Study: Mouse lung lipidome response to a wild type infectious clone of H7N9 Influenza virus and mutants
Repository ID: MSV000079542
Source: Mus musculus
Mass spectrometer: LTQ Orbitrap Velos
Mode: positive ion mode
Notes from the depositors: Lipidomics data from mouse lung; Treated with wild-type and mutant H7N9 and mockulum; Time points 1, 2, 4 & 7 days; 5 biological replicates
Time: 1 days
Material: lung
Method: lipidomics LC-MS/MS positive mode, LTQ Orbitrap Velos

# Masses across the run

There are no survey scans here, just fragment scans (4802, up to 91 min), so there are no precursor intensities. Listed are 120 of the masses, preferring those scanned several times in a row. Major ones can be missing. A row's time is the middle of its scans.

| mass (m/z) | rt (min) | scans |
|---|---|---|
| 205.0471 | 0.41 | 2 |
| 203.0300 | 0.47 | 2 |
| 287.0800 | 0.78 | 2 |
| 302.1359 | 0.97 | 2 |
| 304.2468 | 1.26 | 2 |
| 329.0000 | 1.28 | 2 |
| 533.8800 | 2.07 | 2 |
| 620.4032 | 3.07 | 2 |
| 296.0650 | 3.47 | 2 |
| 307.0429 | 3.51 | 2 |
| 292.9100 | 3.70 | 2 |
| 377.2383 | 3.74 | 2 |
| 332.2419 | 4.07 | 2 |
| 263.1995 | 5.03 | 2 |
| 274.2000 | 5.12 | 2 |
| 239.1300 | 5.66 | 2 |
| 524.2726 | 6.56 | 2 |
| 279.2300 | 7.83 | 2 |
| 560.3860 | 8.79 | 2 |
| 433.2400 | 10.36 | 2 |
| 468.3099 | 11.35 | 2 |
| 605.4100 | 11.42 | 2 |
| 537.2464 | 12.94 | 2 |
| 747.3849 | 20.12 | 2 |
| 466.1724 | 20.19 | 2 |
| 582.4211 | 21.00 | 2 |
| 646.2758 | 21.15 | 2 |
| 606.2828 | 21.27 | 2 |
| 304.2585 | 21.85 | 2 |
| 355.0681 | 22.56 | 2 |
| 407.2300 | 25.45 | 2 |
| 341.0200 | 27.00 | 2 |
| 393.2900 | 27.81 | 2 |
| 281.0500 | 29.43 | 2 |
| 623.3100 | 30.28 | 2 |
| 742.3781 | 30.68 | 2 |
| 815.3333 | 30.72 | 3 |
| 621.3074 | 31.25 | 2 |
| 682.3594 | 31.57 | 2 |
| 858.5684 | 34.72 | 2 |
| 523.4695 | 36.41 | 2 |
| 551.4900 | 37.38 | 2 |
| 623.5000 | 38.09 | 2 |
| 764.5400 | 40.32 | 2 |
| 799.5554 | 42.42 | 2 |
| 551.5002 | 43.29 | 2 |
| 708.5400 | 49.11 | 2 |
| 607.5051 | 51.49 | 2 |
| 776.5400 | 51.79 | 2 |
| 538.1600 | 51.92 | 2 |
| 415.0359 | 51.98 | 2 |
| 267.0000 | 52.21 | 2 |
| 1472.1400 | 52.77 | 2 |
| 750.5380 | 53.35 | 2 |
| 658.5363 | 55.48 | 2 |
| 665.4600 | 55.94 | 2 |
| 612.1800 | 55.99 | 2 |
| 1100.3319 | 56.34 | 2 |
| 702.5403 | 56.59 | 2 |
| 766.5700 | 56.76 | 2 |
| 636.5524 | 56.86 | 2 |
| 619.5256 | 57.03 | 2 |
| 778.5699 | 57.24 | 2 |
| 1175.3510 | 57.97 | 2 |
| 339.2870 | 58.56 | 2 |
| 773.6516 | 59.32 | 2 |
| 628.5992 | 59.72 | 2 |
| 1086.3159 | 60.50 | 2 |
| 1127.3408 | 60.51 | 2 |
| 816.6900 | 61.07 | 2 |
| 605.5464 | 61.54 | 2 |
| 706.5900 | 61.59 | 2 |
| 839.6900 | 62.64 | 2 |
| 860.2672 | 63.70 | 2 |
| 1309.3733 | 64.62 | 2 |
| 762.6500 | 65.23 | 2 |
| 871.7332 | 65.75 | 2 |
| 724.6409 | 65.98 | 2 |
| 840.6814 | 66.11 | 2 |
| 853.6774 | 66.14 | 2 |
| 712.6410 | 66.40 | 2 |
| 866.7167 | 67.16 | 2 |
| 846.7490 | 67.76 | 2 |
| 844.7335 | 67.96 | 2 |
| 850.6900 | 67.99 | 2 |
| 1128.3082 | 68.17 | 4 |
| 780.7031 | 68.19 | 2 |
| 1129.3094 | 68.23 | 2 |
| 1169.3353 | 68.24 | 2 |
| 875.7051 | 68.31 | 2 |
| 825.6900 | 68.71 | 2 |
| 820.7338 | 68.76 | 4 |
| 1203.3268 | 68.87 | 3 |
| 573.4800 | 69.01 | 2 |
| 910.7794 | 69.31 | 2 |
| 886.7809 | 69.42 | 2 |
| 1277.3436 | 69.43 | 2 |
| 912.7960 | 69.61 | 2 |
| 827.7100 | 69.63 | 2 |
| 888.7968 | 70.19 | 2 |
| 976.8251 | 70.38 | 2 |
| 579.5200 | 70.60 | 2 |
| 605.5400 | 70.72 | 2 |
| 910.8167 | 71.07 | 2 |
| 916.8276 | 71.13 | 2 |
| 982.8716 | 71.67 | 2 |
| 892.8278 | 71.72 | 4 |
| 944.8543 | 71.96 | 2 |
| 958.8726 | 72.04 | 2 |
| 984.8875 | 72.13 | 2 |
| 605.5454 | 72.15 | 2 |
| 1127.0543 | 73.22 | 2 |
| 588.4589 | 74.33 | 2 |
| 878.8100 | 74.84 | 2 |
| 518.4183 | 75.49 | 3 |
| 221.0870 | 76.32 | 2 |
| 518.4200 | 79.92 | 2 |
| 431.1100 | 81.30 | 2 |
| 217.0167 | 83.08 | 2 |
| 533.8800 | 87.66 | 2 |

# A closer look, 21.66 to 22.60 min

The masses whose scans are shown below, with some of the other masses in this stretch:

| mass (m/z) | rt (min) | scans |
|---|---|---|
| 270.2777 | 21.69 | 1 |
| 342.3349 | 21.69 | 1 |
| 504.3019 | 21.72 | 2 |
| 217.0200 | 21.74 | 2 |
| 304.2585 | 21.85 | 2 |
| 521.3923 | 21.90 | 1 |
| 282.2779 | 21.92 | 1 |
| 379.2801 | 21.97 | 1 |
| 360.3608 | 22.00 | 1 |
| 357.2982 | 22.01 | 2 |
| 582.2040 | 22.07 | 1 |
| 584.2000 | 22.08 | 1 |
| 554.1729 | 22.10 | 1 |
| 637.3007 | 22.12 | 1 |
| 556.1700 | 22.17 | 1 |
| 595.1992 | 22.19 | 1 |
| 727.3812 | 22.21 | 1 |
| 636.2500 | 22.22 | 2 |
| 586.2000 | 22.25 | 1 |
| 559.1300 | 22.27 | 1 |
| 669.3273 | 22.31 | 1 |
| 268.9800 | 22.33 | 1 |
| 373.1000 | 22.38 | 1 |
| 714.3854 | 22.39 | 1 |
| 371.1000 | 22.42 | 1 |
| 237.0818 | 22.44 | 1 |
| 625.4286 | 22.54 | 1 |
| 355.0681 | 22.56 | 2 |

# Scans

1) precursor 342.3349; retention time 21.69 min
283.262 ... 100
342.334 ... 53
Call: Composition C21H44NO2+; not identified further. This scan alone may not settle the call. (p = 0.96).
Structure candidates for C21H44NO2 [M]+, most likely first:
- hexadecanoylcholine, CCCCCCCCCCCCCCCC(=O)OCC[N+](C)(C)C (0.11)
- something else (0.89)
Peak assignments:
- 283.262 = C18H35O2+
- 342.334 = C21H44NO2+ precursor

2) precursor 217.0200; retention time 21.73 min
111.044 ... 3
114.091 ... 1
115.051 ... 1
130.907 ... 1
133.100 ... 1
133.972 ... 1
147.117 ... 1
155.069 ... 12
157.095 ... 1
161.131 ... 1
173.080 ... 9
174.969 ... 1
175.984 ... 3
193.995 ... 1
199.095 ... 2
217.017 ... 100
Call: No annotation.

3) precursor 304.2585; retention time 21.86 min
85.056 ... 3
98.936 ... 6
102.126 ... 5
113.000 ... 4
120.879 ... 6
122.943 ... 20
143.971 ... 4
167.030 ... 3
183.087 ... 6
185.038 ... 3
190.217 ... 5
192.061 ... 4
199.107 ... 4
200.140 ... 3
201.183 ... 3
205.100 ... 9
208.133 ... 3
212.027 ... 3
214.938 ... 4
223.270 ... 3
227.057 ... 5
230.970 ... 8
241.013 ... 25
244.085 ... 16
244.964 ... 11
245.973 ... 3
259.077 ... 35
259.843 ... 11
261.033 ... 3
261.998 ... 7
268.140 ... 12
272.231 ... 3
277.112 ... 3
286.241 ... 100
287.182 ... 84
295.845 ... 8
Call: Tentative composition C18H35NNaO+. This ion alone may not settle the call. Some main peaks are unassigned, so the spectrum may be mixed.

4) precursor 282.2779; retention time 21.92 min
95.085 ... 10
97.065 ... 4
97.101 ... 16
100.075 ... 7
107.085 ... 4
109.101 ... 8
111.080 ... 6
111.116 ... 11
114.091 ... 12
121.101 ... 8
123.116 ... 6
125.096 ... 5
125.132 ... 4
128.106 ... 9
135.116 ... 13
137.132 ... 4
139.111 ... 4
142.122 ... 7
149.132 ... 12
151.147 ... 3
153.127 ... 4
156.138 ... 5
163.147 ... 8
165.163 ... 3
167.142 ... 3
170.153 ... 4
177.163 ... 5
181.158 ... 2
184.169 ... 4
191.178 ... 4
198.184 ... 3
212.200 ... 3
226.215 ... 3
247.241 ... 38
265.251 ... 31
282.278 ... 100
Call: [M+H]+ of FA 18:1 amide, C18H35NO; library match, given at the level the spectrum supports.
Peak assignments:
- 95.085 = C7H11+
- 97.065 = C6H9O+
- 97.101 = C7H13+
- 100.075 = C5H10NO+
- 107.085 = C8H11+
- 109.101 = C8H13+
- 111.080 = C7H11O+
- 111.116 = C8H15+
- 114.091 = C6H12NO+
- 121.101 = C9H13+
- 123.116 = C9H15+
- 125.096 = C8H13O+
- 125.132 = C9H17+
- 128.106 = C7H14NO+
- 135.116 = C10H15+
- 137.132 = C10H17+
- 139.111 = C9H15O+
- 142.122 = C8H16NO+
- 149.132 = C11H17+
- 151.147 = C11H19+
- 153.127 = C10H17O+
- 156.138 = C9H18NO+
- 165.163 = C12H21+
- 167.142 = C11H19O+
- 170.153 = C10H20NO+
- 181.158 = C12H21O+
- 184.169 = C11H22NO+
- 198.184 = C12H24NO+
- 212.200 = C13H26NO+
- 226.215 = C14H28NO+
- 247.241 = C18H31+
- 265.251 = C18H33O+
- 282.278 = C18H36NO+ precursor

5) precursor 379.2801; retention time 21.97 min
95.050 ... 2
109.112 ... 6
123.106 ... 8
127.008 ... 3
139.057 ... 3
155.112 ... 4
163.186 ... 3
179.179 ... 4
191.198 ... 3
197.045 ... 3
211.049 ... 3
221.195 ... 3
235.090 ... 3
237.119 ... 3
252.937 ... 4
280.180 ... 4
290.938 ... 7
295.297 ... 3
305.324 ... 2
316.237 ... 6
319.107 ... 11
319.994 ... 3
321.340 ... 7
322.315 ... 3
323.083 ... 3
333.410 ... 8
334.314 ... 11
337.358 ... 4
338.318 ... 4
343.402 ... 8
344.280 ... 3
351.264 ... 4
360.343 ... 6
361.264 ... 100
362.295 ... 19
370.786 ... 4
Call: Composition C21H40NaO4+; not identified further. This ion alone may not settle the call.

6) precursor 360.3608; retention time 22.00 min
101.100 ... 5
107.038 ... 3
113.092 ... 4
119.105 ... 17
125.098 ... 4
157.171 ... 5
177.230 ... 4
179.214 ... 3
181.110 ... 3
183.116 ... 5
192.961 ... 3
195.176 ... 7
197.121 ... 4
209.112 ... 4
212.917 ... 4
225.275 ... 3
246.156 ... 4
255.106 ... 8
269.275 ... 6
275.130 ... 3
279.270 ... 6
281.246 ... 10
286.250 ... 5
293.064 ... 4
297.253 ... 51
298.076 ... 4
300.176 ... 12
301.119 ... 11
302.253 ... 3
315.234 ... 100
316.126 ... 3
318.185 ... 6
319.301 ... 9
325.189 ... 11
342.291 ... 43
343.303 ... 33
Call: Composition C25H46N+; not identified further. This scan alone may not settle the call.

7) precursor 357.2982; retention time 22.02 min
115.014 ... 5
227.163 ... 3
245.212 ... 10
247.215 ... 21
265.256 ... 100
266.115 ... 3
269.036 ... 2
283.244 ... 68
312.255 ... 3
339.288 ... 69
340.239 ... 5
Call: Composition C21H41O4+; not identified further.

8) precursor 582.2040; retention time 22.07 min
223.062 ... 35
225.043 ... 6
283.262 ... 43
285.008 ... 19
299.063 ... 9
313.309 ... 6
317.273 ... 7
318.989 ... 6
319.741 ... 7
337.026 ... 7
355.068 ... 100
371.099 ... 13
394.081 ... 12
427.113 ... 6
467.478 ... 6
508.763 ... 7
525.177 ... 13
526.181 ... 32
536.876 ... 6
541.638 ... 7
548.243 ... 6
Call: Likely siloxane background ion. (p = 0.95)

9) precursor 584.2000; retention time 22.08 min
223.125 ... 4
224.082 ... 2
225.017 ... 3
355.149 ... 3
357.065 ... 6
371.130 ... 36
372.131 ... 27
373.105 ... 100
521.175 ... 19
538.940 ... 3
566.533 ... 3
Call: Tentative formulas, best first: C27H35N3NaO8S+ 0.27.

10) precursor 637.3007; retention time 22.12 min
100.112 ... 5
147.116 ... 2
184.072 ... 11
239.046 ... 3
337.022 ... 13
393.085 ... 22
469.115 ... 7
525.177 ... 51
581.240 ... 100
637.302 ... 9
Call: Tentative formulas, best first: C27H50NaO15+ 0.37. Losses from the precursor: C4H8 to 581.240.

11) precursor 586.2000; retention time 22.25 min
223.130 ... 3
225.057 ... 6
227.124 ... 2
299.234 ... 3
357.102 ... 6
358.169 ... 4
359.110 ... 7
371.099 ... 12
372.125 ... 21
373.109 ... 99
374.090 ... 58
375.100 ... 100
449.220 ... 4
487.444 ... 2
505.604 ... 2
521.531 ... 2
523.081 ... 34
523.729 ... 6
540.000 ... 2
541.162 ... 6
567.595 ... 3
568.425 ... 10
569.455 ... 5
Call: Tentative formulas, best first: C28H32N3O11+ 0.10.

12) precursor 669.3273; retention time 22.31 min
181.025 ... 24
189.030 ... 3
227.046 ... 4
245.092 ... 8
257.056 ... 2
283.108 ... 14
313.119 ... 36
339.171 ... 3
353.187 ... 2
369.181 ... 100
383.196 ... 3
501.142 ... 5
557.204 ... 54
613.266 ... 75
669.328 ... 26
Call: Tentative formulas, best first: C41H46N2NaO5+ 0.14. Losses from the precursor: C4H8 to 613.266.

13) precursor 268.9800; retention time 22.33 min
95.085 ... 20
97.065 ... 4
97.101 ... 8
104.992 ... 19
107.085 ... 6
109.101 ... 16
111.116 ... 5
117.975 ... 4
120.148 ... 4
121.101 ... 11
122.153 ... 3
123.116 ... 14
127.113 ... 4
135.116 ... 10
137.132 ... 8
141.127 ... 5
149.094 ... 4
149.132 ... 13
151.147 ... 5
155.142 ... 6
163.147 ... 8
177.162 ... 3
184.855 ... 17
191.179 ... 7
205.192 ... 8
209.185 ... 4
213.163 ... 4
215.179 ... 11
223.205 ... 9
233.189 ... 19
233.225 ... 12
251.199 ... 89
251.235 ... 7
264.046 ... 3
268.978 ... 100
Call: No confident match or formula.

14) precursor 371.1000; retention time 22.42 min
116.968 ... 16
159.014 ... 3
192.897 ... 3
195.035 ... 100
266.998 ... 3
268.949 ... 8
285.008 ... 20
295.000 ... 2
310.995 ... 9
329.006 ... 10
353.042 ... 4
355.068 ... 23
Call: Likely siloxane background ion. This scan alone may not settle the call. (p = 0.93)

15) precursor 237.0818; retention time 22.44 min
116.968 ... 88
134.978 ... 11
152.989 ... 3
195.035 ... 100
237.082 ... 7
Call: Likely inorganic or metal-containing ion. (p = 0.93)

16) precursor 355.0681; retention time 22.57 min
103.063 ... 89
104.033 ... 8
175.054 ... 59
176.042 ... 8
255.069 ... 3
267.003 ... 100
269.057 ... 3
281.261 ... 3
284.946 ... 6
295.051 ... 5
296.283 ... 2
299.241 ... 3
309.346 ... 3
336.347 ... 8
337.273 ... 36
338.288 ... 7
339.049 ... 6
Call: Likely siloxane background ion. This scan alone may not settle the call. (p = 0.93)

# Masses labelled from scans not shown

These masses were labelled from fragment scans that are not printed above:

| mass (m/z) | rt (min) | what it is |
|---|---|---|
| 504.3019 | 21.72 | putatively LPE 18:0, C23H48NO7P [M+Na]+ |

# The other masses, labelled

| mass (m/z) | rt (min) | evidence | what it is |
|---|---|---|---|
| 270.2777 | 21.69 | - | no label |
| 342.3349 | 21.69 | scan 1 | probably C21H44NO2+ |
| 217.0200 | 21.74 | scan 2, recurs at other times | no label (perhaps background, or a peak's tail) |
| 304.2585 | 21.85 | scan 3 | tentatively C18H35NNaO+ (the spectrum may be mixed) |
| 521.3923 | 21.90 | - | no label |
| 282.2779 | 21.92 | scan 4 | putatively FA 18:1 amide, C18H35NO [M+H]+, usually a lab contaminant |
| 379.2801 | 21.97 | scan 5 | probably C21H40NaO4+ |
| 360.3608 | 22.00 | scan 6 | probably C25H46N+ |
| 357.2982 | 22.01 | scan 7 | probably C21H41O4+ |
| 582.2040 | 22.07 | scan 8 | probably a siloxane background ion |
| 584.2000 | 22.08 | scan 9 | no label |
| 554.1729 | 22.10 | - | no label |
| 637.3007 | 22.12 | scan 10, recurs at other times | no label (perhaps background, or a peak's tail) |
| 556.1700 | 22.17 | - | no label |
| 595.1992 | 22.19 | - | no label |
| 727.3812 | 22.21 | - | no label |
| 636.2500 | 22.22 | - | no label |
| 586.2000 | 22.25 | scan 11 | no label |
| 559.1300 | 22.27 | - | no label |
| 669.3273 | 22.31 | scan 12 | no label |
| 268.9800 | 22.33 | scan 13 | no label |
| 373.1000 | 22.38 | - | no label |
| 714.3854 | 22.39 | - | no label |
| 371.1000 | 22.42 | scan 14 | probably a siloxane background ion |
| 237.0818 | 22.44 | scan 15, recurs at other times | probably an inorganic or metal-containing ion (perhaps background, or a peak's tail) |
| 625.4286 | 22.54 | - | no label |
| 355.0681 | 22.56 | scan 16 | probably a siloxane background ion |